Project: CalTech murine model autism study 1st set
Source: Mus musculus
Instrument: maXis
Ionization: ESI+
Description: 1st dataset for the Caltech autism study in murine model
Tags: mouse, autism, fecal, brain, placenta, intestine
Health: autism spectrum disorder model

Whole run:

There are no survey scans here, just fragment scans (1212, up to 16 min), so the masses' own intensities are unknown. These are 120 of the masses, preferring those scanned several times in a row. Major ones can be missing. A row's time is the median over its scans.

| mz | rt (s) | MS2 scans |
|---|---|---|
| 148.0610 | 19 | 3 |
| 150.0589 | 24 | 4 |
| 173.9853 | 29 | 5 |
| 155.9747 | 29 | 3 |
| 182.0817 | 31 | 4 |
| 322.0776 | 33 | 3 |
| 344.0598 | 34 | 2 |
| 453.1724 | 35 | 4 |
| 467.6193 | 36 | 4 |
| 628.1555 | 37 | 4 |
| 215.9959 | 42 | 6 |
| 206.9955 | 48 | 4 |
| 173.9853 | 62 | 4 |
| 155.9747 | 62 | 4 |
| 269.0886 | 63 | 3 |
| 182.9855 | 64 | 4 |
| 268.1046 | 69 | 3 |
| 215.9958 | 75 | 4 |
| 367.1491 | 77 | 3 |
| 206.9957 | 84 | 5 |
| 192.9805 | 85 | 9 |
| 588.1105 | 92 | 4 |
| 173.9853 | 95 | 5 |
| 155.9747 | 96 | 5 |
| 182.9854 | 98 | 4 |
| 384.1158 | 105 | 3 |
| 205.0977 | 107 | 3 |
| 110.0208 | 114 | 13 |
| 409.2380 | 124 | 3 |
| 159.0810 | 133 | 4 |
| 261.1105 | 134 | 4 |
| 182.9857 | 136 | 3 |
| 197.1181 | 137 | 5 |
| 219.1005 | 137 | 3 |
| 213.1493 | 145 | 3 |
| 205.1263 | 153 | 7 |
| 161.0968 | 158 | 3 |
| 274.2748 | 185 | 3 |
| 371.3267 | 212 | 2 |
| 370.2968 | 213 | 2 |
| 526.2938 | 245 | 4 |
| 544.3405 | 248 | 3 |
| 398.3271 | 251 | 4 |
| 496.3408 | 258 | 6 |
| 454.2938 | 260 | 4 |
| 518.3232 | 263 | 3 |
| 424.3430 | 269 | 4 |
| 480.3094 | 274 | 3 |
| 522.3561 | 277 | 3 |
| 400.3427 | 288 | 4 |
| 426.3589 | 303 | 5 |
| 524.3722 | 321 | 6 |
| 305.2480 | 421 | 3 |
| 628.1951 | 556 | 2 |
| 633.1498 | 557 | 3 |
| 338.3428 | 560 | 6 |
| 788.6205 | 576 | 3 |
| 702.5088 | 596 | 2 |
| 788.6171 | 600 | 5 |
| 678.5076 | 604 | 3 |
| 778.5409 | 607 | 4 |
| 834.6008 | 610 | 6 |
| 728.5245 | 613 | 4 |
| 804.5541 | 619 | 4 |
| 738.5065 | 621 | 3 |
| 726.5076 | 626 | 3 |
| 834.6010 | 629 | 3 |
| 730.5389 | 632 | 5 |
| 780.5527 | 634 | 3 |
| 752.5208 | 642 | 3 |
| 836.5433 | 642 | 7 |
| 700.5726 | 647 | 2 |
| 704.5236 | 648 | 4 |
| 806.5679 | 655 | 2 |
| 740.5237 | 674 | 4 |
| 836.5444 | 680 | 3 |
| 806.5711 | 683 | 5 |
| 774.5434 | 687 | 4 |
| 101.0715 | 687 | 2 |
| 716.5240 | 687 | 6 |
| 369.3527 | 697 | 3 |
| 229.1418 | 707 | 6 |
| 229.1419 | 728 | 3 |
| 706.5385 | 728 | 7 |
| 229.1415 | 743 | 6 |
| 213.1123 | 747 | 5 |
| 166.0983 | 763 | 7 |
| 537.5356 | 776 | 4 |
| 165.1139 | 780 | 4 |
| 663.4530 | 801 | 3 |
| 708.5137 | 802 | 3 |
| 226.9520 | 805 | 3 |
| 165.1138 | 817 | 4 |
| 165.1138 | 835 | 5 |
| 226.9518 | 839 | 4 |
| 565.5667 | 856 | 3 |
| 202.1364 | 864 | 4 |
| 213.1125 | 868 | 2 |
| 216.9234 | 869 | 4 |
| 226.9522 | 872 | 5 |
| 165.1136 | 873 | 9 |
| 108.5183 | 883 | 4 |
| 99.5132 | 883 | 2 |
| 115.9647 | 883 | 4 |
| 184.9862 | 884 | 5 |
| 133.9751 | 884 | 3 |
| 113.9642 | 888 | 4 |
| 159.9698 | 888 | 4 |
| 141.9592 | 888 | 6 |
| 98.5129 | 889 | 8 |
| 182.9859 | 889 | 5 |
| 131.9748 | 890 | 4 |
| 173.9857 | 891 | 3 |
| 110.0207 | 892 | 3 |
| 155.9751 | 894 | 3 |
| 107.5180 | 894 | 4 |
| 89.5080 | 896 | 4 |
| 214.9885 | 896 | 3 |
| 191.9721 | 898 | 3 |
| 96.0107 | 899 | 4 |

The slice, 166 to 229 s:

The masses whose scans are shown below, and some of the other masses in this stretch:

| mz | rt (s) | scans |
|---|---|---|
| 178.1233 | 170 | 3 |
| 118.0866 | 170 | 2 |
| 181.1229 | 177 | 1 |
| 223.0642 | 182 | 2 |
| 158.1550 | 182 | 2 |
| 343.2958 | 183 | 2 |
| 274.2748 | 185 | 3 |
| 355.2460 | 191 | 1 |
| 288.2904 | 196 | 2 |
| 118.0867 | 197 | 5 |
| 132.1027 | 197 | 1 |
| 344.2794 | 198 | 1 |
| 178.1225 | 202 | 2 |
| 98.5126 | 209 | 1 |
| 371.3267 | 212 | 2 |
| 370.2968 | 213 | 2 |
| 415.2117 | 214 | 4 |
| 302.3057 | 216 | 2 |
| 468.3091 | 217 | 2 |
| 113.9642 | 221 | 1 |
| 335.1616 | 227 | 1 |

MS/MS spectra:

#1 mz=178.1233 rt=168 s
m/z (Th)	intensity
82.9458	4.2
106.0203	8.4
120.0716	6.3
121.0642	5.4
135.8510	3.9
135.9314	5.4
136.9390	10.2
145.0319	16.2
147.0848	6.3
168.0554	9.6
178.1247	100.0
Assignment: Best ion formula, uncertain: C11H16NO+. This scan alone may not settle the call.

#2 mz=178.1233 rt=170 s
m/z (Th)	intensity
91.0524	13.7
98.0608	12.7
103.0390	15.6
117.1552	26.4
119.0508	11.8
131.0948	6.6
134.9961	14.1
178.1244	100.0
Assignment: Best ion formula, uncertain: C11H16NO+.

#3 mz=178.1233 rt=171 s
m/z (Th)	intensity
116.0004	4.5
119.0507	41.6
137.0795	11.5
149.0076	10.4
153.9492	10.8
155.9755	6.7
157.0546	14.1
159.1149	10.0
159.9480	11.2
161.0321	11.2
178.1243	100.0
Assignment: Best ion formula, uncertain: C11H16NO+.

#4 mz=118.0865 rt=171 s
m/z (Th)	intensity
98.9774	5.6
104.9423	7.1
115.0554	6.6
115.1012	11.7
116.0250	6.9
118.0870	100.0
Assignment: Ion formula C5H12NO2+; adduct and structure open.

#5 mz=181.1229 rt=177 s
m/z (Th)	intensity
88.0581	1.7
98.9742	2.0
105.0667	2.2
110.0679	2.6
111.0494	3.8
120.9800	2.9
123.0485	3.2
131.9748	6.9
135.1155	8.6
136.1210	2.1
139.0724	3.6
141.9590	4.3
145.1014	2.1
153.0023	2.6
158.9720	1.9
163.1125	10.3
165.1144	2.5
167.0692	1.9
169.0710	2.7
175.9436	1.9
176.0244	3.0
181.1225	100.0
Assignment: C11H17O2+; most likely C11H16O2 as [M+H]+. No structure assigned.

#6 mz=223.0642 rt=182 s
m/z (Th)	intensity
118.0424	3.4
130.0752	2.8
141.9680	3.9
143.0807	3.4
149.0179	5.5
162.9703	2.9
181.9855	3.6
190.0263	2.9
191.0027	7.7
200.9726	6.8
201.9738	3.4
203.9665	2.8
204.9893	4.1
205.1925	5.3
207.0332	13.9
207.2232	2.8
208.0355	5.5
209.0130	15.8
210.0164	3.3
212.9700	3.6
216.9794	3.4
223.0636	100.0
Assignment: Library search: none. Formula: undetermined.

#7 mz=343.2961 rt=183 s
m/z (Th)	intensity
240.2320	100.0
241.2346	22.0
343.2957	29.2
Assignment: Ion formula C19H39N2O3+; adduct and structure open. This scan alone may not settle the call.
Annotated peaks:
343.2957: precursor
240.2320: C15H30NO+

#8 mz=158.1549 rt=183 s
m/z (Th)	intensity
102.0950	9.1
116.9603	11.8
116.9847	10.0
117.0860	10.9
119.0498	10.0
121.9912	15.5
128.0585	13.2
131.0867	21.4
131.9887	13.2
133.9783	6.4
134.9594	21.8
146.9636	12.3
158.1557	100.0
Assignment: Best ion formula, uncertain: C9H20NO+. This scan alone may not settle the call.

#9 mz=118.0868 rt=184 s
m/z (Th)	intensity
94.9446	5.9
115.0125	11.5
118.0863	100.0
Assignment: Best ion formula, uncertain: C5H12NO2+. This scan alone may not settle the call.

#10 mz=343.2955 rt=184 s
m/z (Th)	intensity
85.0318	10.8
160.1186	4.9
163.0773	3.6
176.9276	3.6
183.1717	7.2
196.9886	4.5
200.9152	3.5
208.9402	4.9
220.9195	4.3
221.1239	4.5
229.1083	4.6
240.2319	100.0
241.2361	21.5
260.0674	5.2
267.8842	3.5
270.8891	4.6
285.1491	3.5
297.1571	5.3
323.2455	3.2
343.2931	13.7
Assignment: Best ion formula, uncertain: C19H39N2O3+. Class: Carboxylic acids and derivatives.
Annotated peaks:
240.2319: C15H30NO+

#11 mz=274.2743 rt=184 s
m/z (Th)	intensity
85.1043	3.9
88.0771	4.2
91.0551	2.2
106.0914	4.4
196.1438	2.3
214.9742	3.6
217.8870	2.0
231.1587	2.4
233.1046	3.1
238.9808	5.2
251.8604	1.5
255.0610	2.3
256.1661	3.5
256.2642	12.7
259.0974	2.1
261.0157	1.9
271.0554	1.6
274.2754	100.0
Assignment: Ion formula C16H36NO2+; adduct and structure open.

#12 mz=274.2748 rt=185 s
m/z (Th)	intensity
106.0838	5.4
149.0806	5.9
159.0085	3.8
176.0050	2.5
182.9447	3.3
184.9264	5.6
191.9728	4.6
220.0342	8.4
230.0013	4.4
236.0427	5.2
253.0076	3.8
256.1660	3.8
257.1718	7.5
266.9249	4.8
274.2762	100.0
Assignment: Best ion formula, uncertain: C16H36NO2+.

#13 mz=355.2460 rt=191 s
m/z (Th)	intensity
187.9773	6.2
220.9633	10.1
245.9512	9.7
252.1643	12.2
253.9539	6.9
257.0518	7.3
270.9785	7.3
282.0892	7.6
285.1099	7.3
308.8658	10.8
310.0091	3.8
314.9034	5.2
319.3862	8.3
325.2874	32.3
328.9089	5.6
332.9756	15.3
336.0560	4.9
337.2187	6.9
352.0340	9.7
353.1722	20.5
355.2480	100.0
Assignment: Best ion formula, uncertain: C18H36NaO5+. Another ion of the same compound would help confirm this.

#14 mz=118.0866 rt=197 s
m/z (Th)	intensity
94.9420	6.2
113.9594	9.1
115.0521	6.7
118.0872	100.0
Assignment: Ion formula C5H12NO2+; adduct and structure open.

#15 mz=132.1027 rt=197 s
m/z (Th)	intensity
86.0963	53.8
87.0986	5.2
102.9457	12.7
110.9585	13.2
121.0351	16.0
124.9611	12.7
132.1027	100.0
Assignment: C6H14NO2+; most likely C6H13NO2 as [M+H]+. No structure assigned.

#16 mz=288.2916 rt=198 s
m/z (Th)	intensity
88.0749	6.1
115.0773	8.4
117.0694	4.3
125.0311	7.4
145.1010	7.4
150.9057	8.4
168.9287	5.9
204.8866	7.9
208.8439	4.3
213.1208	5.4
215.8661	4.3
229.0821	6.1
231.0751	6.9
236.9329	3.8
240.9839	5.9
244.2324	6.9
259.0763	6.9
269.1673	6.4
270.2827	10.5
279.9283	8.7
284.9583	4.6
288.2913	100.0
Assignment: Best ion formula, uncertain: C17H38NO2+. This scan alone may not settle the call.

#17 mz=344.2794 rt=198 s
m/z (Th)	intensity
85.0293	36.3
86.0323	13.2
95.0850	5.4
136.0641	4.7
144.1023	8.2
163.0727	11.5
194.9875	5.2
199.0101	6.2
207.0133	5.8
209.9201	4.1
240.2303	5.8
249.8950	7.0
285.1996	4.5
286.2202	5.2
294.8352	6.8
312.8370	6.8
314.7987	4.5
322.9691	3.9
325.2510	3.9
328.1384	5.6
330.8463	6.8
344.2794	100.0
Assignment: Ion formula C19H38NO4+; adduct and structure open.

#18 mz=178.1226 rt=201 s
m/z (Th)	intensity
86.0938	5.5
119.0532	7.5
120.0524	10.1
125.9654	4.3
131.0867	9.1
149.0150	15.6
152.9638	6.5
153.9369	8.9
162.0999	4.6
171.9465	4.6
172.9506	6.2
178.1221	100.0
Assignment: Best ion formula, uncertain: C11H16NO+. This scan alone may not settle the call.

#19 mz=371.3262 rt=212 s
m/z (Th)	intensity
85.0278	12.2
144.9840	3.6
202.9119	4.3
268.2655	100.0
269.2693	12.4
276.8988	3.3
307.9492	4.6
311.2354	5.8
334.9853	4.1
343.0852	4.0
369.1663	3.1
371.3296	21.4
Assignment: Best ion formula, uncertain: C21H43N2O3+. This scan alone may not settle the call.
Annotated peaks:
371.3296: precursor
268.2655: C17H34NO+
85.0278: C4H5O2+

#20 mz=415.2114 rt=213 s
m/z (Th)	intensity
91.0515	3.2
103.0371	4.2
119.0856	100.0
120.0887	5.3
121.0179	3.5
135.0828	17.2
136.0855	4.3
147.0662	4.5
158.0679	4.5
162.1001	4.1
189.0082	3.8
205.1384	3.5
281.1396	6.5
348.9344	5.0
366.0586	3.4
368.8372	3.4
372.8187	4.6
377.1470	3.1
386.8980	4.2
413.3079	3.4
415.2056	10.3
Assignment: C24H31O6+; most likely C24H30O6 as [M+H]+. No structure assigned. This scan alone may not settle the call.
Annotated peaks:
281.1396: C15H21O5+
147.0662: C6H11O4+
119.0856: C9H11+
Possible structures (probability):
COCC(Cc1ccc(OC)c(OC)c1)C(COC)Cc1cc(OC)c2c(c1)OCO2 as [M+H-H2O]+, p=16%
Dimethyldibenzylidene sorbitol, Cc1ccc(C2OC3COC(c4ccc(C)c(C)c4)OC3C(C(O)CO)O2)cc1C as [M+H]+, p=4%
other, p=80%

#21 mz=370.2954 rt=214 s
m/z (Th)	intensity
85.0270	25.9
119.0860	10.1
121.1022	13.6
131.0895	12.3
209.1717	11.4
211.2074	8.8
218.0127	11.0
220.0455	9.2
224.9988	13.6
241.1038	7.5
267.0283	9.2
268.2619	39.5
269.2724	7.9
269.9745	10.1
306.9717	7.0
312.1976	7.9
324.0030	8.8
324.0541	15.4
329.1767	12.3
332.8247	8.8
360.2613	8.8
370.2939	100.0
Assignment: Ion formula C21H40NO4+; adduct and structure open. This scan alone may not settle the call.

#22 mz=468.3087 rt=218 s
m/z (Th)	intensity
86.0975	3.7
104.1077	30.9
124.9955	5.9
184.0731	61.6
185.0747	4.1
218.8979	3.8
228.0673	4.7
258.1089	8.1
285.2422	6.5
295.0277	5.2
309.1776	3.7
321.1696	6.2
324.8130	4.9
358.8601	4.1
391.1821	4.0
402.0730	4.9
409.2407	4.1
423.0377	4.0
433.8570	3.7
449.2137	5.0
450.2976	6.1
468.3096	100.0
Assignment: Ion formula C22H47NO7P+; adduct and structure open. Class: Glycerophospholipids.
Annotated peaks:
468.3096: precursor
450.2976: C22H45NO6P+
409.2407: C19H38O7P+
285.2422: C17H33O3+
184.0731: C5H15NO4P+
104.1077: C5H14NO+
86.0975: C5H12N+

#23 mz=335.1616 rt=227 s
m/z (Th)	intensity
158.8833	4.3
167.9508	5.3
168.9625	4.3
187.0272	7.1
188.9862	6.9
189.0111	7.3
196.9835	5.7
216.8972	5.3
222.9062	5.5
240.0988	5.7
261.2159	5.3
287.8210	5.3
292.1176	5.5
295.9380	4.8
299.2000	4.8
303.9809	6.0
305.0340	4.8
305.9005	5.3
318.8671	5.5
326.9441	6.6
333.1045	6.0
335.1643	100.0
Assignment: Best ion formula, uncertain: C17H23N2O5+. Another ion of the same compound would help confirm this.

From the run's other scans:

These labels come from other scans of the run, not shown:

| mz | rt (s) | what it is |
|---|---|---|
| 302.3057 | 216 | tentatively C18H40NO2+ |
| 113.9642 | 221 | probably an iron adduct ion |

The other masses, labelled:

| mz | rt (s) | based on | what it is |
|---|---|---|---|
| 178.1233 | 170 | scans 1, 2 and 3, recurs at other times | tentatively C11H16NO+ (perhaps background, or a peak's tail) |
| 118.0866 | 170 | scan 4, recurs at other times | probably C5H12NO2+ (perhaps background, or a peak's tail) |
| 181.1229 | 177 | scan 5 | probably C11H16O2 [M+H]+ |
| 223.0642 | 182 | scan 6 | unknown |
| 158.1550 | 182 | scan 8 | tentatively C9H20NO+ |
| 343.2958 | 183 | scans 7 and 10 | probably C19H39N2O3+ |
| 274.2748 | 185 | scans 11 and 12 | probably C16H36NO2+ |
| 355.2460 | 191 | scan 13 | tentatively C18H36NaO5+ |
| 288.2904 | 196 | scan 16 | tentatively C17H38NO2+ |
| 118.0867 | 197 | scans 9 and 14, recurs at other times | tentatively C5H12NO2+ (perhaps background, or a peak's tail) |
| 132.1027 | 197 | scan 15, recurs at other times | probably C6H13NO2 [M+H]+ (perhaps background, or a peak's tail) |
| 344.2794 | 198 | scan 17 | probably C19H38NO4+ |
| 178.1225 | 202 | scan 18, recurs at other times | tentatively C11H16NO+ (perhaps background, or a peak's tail) |
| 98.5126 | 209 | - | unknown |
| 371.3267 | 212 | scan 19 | tentatively C21H43N2O3+ |
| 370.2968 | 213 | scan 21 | probably C21H40NO4+ |
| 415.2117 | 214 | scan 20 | probably C24H30O6 [M+H]+ |
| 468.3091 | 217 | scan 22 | C22H47NO7P+ |
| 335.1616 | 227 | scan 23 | tentatively C17H23N2O5+ |